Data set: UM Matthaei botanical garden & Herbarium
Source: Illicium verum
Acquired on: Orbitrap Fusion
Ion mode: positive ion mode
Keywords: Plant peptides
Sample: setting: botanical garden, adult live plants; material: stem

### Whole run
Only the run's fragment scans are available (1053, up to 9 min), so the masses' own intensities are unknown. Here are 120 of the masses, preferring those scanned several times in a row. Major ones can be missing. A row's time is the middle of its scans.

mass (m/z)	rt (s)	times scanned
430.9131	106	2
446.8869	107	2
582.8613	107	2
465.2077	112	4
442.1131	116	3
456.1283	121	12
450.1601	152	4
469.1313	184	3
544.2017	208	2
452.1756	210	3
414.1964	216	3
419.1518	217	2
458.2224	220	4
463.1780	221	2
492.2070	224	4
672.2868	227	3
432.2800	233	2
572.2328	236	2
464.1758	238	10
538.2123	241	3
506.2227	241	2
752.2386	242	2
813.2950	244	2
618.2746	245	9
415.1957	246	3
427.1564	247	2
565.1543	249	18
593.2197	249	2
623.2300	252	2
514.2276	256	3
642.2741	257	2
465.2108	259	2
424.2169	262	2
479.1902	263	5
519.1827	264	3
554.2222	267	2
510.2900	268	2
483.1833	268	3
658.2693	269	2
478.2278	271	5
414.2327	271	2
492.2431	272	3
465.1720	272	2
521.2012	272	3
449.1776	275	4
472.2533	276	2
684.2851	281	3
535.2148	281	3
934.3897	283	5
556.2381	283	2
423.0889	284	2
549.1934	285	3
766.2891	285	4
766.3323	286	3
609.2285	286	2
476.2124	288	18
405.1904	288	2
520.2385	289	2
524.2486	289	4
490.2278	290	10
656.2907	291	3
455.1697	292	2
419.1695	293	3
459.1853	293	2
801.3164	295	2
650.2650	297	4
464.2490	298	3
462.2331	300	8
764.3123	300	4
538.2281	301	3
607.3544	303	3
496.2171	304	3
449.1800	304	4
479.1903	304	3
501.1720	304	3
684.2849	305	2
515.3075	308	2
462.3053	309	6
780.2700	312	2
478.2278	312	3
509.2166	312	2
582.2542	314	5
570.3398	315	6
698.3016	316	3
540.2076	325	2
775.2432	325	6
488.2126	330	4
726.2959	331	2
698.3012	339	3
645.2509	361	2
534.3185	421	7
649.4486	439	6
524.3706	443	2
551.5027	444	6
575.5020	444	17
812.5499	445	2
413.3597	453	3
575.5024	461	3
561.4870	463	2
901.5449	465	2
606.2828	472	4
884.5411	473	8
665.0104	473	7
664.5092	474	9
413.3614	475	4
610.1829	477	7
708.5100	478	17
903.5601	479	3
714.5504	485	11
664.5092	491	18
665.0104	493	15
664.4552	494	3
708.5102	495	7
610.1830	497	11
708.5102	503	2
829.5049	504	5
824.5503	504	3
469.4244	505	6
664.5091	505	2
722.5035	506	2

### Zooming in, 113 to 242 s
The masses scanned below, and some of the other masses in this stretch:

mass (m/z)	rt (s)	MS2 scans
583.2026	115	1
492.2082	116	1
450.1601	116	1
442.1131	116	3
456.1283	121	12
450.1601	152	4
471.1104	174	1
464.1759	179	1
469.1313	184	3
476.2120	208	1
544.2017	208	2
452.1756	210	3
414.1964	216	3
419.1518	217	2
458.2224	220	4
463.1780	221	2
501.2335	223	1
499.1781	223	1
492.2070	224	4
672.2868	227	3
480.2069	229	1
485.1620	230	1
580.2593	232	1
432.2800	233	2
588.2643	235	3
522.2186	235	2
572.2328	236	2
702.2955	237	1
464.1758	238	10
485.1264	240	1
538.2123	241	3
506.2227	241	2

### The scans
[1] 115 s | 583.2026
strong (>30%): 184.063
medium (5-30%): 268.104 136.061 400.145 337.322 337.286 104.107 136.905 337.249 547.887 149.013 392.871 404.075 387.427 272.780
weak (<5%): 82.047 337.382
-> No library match. Formula: undetermined. By mass alone: 136.061 C5H6N5+, 104.107 C5H14NO+.

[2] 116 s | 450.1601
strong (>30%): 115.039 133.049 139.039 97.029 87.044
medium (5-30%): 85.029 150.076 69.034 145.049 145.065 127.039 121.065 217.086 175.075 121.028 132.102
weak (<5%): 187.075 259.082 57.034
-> The ion is C18H28NO12+. Estimated probability 1.00.
Assigned peaks:
- 69.034 C4H5O+
- 85.029 C4H5O2+
- 87.044 C4H7O2+
- 97.029 C5H5O2+
- 115.039 C5H7O3+
- 121.028 C7H5O2+
- 121.065 C8H9O+
- 127.039 C6H7O3+
- 133.049 C5H9O4+
- 139.039 C7H7O3+
- 145.049 C6H9O4+
- 145.065 C10H9O+
- 150.076 C5H12NO4+
- 175.075 C11H11O2+
- 187.075 C12H11O2+
- 217.086 C13H13O3+

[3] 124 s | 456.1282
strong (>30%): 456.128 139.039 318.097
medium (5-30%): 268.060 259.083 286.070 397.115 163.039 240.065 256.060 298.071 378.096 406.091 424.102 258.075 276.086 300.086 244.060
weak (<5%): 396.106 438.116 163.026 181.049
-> Best ion formula, uncertain: C23H22NO9+. Estimated probability 0.66.
Assigned peaks:
- 139.039 C7H7O3+
- 163.039 C9H7O3+
- 240.065 C14H10NO3+
- 244.060 C13H10NO4+
- 256.060 C14H10NO4+
- 258.075 C14H12NO4+ (loss of C9H10O5)
- 259.083 C14H13NO4+•
- 268.060 C15H10NO4+ (loss of C8H12O5)
- 276.086 C14H14NO5+ (loss of C9H8O4)
- 286.070 C15H12NO5+ (loss of C8H10O4)
- 298.071 C16H12NO5+ (loss of C7H10O4)
- 300.086 C16H14NO5+ (loss of C7H8O4)
- 318.097 C16H16NO6+ (loss of C7H6O3)
- 378.096 C21H16NO6+ (loss of C2H6O3)
- 397.115 C21H19NO7+•
- 406.091 C22H16NO7+
- 424.102 C22H18NO8+ (loss of CH4O)
- 456.128 precursor

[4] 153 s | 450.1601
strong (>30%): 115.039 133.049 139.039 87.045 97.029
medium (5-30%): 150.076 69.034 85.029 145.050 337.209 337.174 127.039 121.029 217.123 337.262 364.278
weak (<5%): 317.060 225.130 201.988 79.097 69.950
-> Likely formula C18H24O12 ([M+NH4]+, ion C18H28NO12+). Estimated probability 0.99.
Assigned peaks:
- 69.034 C4H5O+
- 85.029 C4H5O2+
- 87.045 C4H7O2+
- 97.029 C5H5O2+
- 115.039 C5H7O3+
- 121.029 C7H5O2+
- 127.039 C6H7O3+
- 133.049 C5H9O4+
- 139.039 C7H7O3+
- 145.050 C6H9O4+
- 150.076 C5H12NO4+
Possible structures for C18H24O12 [M+NH4]+ (probability):
- 0.24 Apiosylglucosyl 4-hydroxybenzoate, O=C(OC1OC(COC2OCC(O)(CO)C2O)C(O)C(O)C1O)c1ccc(O)cc1
- 0.10 O=C(O)c1ccc(OC2OC(COC3OCC(O)(CO)C3O)C(O)C(O)C2O)cc1
- 0.05 O=C(O)c1ccc(OC2OC(CO)C(O)C(O)C2OC2OCC(O)(CO)C2O)cc1 (in silico)
- 0.61 not listed

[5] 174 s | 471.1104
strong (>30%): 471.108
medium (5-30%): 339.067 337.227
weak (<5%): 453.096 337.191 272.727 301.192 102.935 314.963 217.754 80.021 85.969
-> Best ion formula, uncertain: C18H24NaO13+.

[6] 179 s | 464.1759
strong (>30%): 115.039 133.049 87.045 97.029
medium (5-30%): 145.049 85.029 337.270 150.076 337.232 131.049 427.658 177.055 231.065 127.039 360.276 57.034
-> Likely formula C19H26O12 ([M+NH4]+, ion C19H30NO12+). Estimated probability 0.97. Class: Organooxygen compounds.
Assigned peaks:
- 57.034 C3H5O+
- 85.029 C4H5O2+
- 87.045 C4H7O2+
- 97.029 C5H5O2+
- 115.039 C5H7O3+
- 127.039 C6H7O3+
- 131.049 C9H7O+
- 133.049 C5H9O4+
- 145.049 C6H9O4+
- 150.076 C5H12NO4+
- 177.055 C10H9O3+
- 231.065 C13H11O4+

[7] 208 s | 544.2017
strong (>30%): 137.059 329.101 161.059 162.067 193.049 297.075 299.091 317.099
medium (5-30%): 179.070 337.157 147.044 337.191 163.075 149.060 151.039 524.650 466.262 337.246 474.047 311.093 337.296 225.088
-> Likely formula C24H30O13 ([M+NH4]+, ion C24H34NO13+). Estimated probability 0.96. Class: Lignan glycosides.
Assigned peaks:
- 137.059 C8H9O2+
- 147.044 C9H7O2+
- 149.060 C9H9O2+
- 151.039 C8H7O3+
- 161.059 C10H9O2+
- 162.067 C10H10O2+•
- 163.075 C10H11O2+
- 179.070 C10H11O3+
- 193.049 C10H9O4+
- 297.075 C17H13O5+
- 299.091 C17H15O5+

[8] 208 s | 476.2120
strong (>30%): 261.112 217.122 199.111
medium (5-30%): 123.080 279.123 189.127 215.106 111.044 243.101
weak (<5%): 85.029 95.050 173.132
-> Likely formula C21H30O11 ([M+NH4]+, ion C21H34NO11+). Estimated probability 0.99. Class: Prenol lipids.
Assigned peaks:
- 85.029 C4H5O2+
- 111.044 C6H7O2+
- 123.080 C8H11O+
- 189.127 C13H17O+
- 199.111 C14H15O+
- 215.106 C14H15O2+
- 217.122 C14H17O2+
- 243.101 C15H15O3+
- 261.112 C15H17O4+
- 279.123 C15H19O5+ (loss of C6H15NO6)
Possible structures for C21H30O11 [M+NH4]+ (probability):
- 0.15 CC(C=CC1(O)C2(C)CC(OC3OC(CO)C(O)C(O)C3O)CC1(C)C(=O)O2)=CC(=O)O
- 0.10 CC(C=CC1(O)C2(C)CC(OCC3OC(O)C(O)C(O)C3O)CC1(C)C(=O)O2)=CC(=O)O
- 0.06 CC1C(OC2OC(CO)C(O)C(O)C2O)CCC2(C)C(O)c3ccoc3C(O)(C(=O)O)C12
- 0.69 not listed

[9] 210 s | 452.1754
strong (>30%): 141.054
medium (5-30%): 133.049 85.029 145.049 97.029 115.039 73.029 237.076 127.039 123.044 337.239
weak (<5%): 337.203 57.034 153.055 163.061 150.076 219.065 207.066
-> Likely formula C18H26O12 ([M+NH4]+, ion C18H30NO12+). Estimated probability 0.98.
Assigned peaks:
- 57.034 C3H5O+
- 73.029 C3H5O2+
- 85.029 C4H5O2+
- 97.029 C5H5O2+
- 115.039 C5H7O3+
- 123.044 C7H7O2+
- 127.039 C6H7O3+
- 133.049 C5H9O4+
- 141.054 C7H9O3+
- 145.049 C6H9O4+
- 153.055 C8H9O3+
- 237.076 C12H13O5+
Possible structures for C18H26O12 [M+NH4]+ (probability):
- 0.04 COc1cc(OC2OC(COC3OCC(O)C(O)C3O)C(O)C(O)C2O)ccc1O
- 0.04 Capparoside a, COc1cc(O)ccc1OC1OC(COC2OCC(O)C(O)C2O)C(O)C(O)C1O
- 0.04 COc1cc(OC2OC(COC3OC(CO)C(O)C3O)C(O)C(O)C2O)ccc1O
- 0.88 not listed

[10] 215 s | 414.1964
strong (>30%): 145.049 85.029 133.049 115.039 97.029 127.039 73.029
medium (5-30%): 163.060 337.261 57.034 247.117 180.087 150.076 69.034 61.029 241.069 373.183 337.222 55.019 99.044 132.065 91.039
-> Likely formula C16H28O11 ([M+NH4]+, ion C16H32NO11+). Estimated probability 0.98. Class: Fatty Acyls.
Assigned peaks:
- 55.019 C3H3O+
- 57.034 C3H5O+
- 61.029 C2H5O2+
- 69.034 C4H5O+
- 73.029 C3H5O2+
- 85.029 C4H5O2+
- 91.039 C3H7O3+
- 97.029 C5H5O2+
- 99.044 C5H7O2+
- 115.039 C5H7O3+
- 127.039 C6H7O3+
- 133.049 C5H9O4+
- 145.049 C6H9O4+
- 150.076 C5H12NO4+
- 163.060 C6H11O5+
- 180.087 C6H14NO5+
- 247.117 C11H19O6+ (loss of C5H13NO5)
Possible structures for C16H28O11 [M+NH4]+ (probability):
- 0.13 CC(C)CC(=O)OC1OC(COC2OCC(O)C(O)C2O)C(O)C(O)C1O (in silico)
- 0.06 CCC(C)C(=O)OC1OC(COC2OCC(O)C(O)C2O)C(O)C(O)C1O
- 0.81 not listed

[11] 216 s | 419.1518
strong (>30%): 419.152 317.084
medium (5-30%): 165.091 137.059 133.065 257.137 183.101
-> Comes out with scan 10, and the two masses fit one molecule, C16H28O11, as [M+NH4]+ there and [M+Na]+ here. So this ion is probably C16H28NaO11+.
Assigned peaks:
- 133.065 C9H9O+
- 137.059 C8H9O2+
- 165.091 C10H13O2+
- 183.101 C10H15O3+
- 257.137 C13H21O5+ (loss of C3H7NaO6)
- 317.084 C11H18NaO9+ (loss of C5H10O2)
- 419.152 precursor

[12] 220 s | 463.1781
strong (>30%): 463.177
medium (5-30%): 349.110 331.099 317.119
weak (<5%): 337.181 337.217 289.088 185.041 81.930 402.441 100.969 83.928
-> Likely formula C18H32O12 ([M+Na]+, ion C18H32NaO12+). Estimated probability 0.96.
Assigned peaks:
- 185.041 C6H10NaO5+
- 317.119 C12H22NaO8+ (loss of C6H10O4)
- 349.110 C12H22NaO10+ (loss of C6H10O2)
- 463.177 precursor
Possible structures for C18H32O12 [M+Na]+ (probability):
- 0.12 CC(C)CC(OC1OC(COC2OC(C)C(O)C(O)C2O)C(O)C(O)C1O)C(=O)O (in silico)
- 0.03 CCC(C)C(OC1OC(COC2OC(C)C(O)C(O)C2O)C(O)C(O)C1O)C(=O)O (in silico)
- 0.85 not listed

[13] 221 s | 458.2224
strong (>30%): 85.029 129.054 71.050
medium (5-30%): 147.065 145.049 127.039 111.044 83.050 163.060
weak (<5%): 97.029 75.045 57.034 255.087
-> Comes out with scan 12, and together they fit one molecule, C18H32O12, as [M+Na]+ there and [M+NH4]+ here. So this ion is probably C18H36NO12+.
Assigned peaks:
- 57.034 C3H5O+
- 71.050 C4H7O+
- 75.045 C3H7O2+
- 83.050 C5H7O+
- 85.029 C4H5O2+
- 97.029 C5H5O2+
- 111.044 C6H7O2+
- 127.039 C6H7O3+
- 129.054 C6H9O3+
- 145.049 C6H9O4+
- 147.065 C6H11O4+
- 163.060 C6H11O5+

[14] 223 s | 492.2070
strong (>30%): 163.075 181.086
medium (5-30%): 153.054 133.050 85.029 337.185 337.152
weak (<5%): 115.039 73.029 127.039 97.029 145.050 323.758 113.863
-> Likely formula C21H30O12 ([M+NH4]+, ion C21H34NO12+). Estimated probability 0.99.
Assigned peaks:
- 73.029 C3H5O2+
- 85.029 C4H5O2+
- 115.039 C5H7O3+
- 127.039 C6H7O3+
- 133.050 C5H9O4+
- 153.054 C8H9O3+
- 163.075 C10H11O2+
- 181.086 C10H13O3+
- 337.185 C15H29O8+ (loss of C6H5NO4)

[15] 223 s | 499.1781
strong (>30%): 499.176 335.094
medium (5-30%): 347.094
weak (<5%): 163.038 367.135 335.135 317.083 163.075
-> Likely formula C21H32O12 ([M+Na]+, ion C21H32NaO12+). Estimated probability 0.95.
Assigned peaks:
- 163.038 C9H7O3+
- 317.083 C11H18NaO9+ (loss of C10H14O3)
- 335.094 C11H20NaO10+ (loss of C10H12O2)
- 347.094 C12H20NaO10+ (loss of C9H12O2)
- 499.176 precursor

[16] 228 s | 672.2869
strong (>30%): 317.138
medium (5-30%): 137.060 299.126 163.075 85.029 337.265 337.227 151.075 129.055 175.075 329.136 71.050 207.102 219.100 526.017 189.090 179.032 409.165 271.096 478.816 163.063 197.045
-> Likely formula C31H42O15 ([M+NH4]+, ion C31H46NO15+). Estimated probability 0.92. Class: 2-arylbenzofuran flavonoids.
Assigned peaks:
- 71.050 C4H7O+
- 85.029 C4H5O2+
- 129.055 C6H9O3+
- 137.060 C8H9O2+
- 151.075 C9H11O2+
- 163.075 C10H11O2+
- 175.075 C11H11O2+
- 189.090 C12H13O2+
- 197.045 C9H9O5+
- 207.102 C12H15O3+
- 271.096 C16H15O4+
- 317.138 C18H21O5+

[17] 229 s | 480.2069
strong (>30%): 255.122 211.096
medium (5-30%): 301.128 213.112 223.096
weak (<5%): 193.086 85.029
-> Likely formula C20H30O12 ([M+NH4]+, ion C20H34NO12+). Estimated probability 0.99.
Assigned peaks:
- 193.086 C11H13O3+
- 211.096 C11H15O4+
- 213.112 C11H17O4+
- 223.096 C12H15O4+
- 255.122 C13H19O5+
- 301.128 C14H21O7+ (loss of C6H13NO5)

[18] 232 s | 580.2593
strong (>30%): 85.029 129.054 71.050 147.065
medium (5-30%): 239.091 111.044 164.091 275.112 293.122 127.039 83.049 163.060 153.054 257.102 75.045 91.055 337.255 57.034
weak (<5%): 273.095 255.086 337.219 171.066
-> Likely formula C25H38O14 ([M+NH4]+, ion C25H42NO14+). Estimated probability 1.00. Class: Organooxygen compounds.
Assigned peaks:
- 57.034 C3H5O+
- 71.050 C4H7O+
- 75.045 C3H7O2+
- 83.049 C5H7O+
- 85.029 C4H5O2+
- 91.055 C7H7+
- 111.044 C6H7O2+
- 127.039 C6H7O3+
- 129.054 C6H9O3+
- 147.065 C6H11O4+
- 153.054 C8H9O3+
- 163.060 C6H11O5+
- 164.091 C6H14NO4+
- 171.066 C8H11O4+
- 239.091 C12H15O5+
- 255.086 C12H15O6+
- 257.102 C12H17O6+
- 275.112 C12H19O7+

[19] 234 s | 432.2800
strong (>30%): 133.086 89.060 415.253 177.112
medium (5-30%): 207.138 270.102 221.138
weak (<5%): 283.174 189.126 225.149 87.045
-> Likely Nonaethylene glycol, OCCOCCOCCOCCOCCOCCOCCOCCOCCO (C18H38O10, [M+NH4]+). Estimated probability 0.87. Class: Organooxygen compounds.
Assigned peaks:
- 89.060 C4H9O2+ (piece *CCOCCO)
- 133.086 C6H13O3+ (piece *CCOCCOCCO)
- 177.112 C8H17O4+ (piece *CCOCCOCCOCCO)
- 207.138 C13H19O2+
- 221.138 C10H21O5+ (piece *CCOCCOCCOCCOCCO)
- 283.174 C12H27O7+ (piece *OCCOCCOCCOCCOCCOCCO)
- 415.253 C18H39O10+ (loss of NH3)
Possible structures for C18H38O10 [M+NH4]+ (probability):
- 0.87 Nonaethylene glycol, OCCOCCOCCOCCOCCOCCOCCOCCOCCO
- 0.13 not listed

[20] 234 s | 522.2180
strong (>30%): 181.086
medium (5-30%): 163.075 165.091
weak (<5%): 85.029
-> Likely formula C22H32O13 ([M+NH4]+, ion C22H36NO13+). Estimated probability 0.99.
Assigned peaks:
- 163.075 C10H11O2+
- 165.091 C10H13O2+
- 181.086 C10H13O3+

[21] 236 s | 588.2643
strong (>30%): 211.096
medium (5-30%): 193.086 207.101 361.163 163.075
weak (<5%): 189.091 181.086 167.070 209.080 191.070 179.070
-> [M+NH4]+ of C27H38O13; a weak lead is COc1cc(C(O)C(CO)Oc2c(OC)cc(CCCO)cc2OC)ccc1OC1OC(CO)C(O)C(O)C1O or something close to it. Estimated probability 0.51. Class: Lignan glycosides.
Assigned peaks:
- 163.075 C10H11O2+
- 167.070 C9H11O3+
- 181.086 C10H13O3+
- 189.091 C12H13O2+
- 193.086 C11H13O3+
- 207.101 C12H15O3+
- 211.096 C11H15O4+

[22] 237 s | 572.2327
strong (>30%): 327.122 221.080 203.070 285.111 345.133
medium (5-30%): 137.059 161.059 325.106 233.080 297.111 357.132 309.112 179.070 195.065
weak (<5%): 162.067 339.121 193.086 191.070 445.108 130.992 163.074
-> Likely formula C26H34O13 ([M+NH4]+, ion C26H38NO13+). Estimated probability 1.00.
Assigned peaks:
- 137.059 C8H9O2+
- 161.059 C10H9O2+
- 179.070 C10H11O3+
- 193.086 C11H13O3+
- 195.065 C10H11O4+
- 203.070 C12H11O3+
- 221.080 C12H13O4+
- 233.080 C13H13O4+
- 285.111 C17H17O4+
- 297.111 C18H17O4+
- 309.112 C19H17O4+
- 345.133 C19H21O6+

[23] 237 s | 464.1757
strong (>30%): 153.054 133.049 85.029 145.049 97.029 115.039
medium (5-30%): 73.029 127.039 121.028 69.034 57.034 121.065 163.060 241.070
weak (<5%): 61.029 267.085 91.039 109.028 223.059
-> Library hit: Gaultherin; C19H26O12; [M+NH4]+; COC(=O)c1ccccc1OC1OC(COC2OCC(O)C(O)C2O)C(O)C(O)C1O. Regioisomers cannot be ruled out by MS2.
Assigned peaks:
- 57.034 C3H5O+
- 61.029 C2H5O2+
- 69.034 C4H5O+
- 73.029 C3H5O2+
- 85.029 C4H5O2+
- 91.039 C3H7O3+
- 97.029 C5H5O2+
- 109.028 C6H5O2+
- 115.039 C5H7O3+
- 121.028 C7H5O2+
- 127.039 C6H7O3+
- 133.049 C5H9O4+
- 145.049 C6H9O4+
- 153.054 C8H9O3+
- 163.060 C6H11O5+
- 241.070 C11H13O6+

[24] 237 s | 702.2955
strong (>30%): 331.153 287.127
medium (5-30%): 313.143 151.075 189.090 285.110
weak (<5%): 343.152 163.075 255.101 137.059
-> Likely formula C32H44O16 ([M+NH4]+, ion C32H48NO16+). Estimated probability 0.99. Class: 2-arylbenzofuran flavonoids.
Assigned peaks:
- 151.075 C9H11O2+
- 189.090 C12H13O2+
- 287.127 C17H19O4+
- 313.143 C19H21O4+
- 331.153 C19H23O5+

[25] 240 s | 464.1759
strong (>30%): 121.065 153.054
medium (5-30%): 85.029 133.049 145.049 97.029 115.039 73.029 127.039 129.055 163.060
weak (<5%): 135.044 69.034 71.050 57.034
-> [M+NH4]+ of C19H26O12; a weak lead is Gaultherin, COC(=O)c1ccccc1OC1OC(COC2OCC(O)C(O)C2O)C(O)C(O)C1O or something close to it. Estimated probability 0.62. Class: Organooxygen compounds.
Assigned peaks:
- 69.034 C4H5O+
- 73.029 C3H5O2+
- 85.029 C4H5O2+
- 97.029 C5H5O2+
- 115.039 C5H7O3+
- 121.065 C8H9O+
- 127.039 C6H7O3+
- 129.055 C6H9O3+
- 133.049 C5H9O4+
- 135.044 C8H7O2+
- 145.049 C6H9O4+
- 153.054 C8H9O3+
- 163.060 C6H11O5+

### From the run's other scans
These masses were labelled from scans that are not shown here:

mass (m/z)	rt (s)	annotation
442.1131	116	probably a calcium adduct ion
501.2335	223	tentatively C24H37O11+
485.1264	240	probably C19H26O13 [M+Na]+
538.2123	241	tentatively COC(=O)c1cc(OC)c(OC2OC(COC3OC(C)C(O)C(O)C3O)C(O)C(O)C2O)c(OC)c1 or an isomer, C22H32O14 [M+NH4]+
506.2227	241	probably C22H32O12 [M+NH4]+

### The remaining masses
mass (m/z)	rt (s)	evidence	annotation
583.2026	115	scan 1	unlabelled
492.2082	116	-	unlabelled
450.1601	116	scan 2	C18H28NO12+
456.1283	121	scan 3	tentatively C23H22NO9+
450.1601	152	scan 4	probably C18H24O12 [M+NH4]+
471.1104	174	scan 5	tentatively C18H24NaO13+
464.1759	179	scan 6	probably C19H26O12 [M+NH4]+
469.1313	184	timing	probably [M+Na]+ of the molecule that gives 464.1759 (C19H26O12)
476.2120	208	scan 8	probably C21H30O11 [M+NH4]+
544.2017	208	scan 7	probably C24H30O13 [M+NH4]+
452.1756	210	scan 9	probably C18H26O12 [M+NH4]+
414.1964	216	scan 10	probably C16H28O11 [M+NH4]+
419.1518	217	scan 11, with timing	probably [M+Na]+ of the molecule that gives 414.1964 (C16H28O11)
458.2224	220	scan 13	probably C18H32O12 [M+NH4]+
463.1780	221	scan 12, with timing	probably [M+Na]+ of the molecule that gives 458.2224 (C18H32O12)
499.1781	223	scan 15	probably C21H32O12 [M+Na]+
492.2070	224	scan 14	probably C21H30O12 [M+NH4]+
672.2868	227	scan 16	probably C31H42O15 [M+NH4]+
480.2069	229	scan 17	probably C20H30O12 [M+NH4]+
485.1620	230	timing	probably [M+Na]+ of the molecule that gives 480.2069 (C20H30O12)
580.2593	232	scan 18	probably C25H38O14 [M+NH4]+
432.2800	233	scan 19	likely Nonaethylene glycol, C18H38O10 [M+NH4]+, usually a lab contaminant
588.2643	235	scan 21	tentatively COc1cc(C(O)C(CO)Oc2c(OC)cc(CCCO)cc2OC)ccc1OC1OC(CO)C(O)C(O)C1O or an isomer, C27H38O13 [M+NH4]+
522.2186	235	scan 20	probably C22H32O13 [M+NH4]+
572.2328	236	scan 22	probably C26H34O13 [M+NH4]+
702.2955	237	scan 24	probably C32H44O16 [M+NH4]+
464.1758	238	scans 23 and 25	putatively Gaultherin or an isomer, C19H26O12 [M+NH4]+

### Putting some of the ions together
- At 179 s, 2 masses probably come from one molecule, C19H26O12: 464.1759 [M+NH4]+ and 469.1313 [M+Na]+.
- At 216 s, 2 masses probably come from one molecule, C16H28O11: 414.1964 [M+NH4]+ and 419.1518 [M+Na]+.
- At 220 s, 2 masses probably come from one molecule, C18H32O12: 458.2224 [M+NH4]+ and 463.1780 [M+Na]+.
- At 229 s, 2 masses probably come from one molecule, C20H30O12: 480.2069 [M+NH4]+ and 485.1620 [M+Na]+.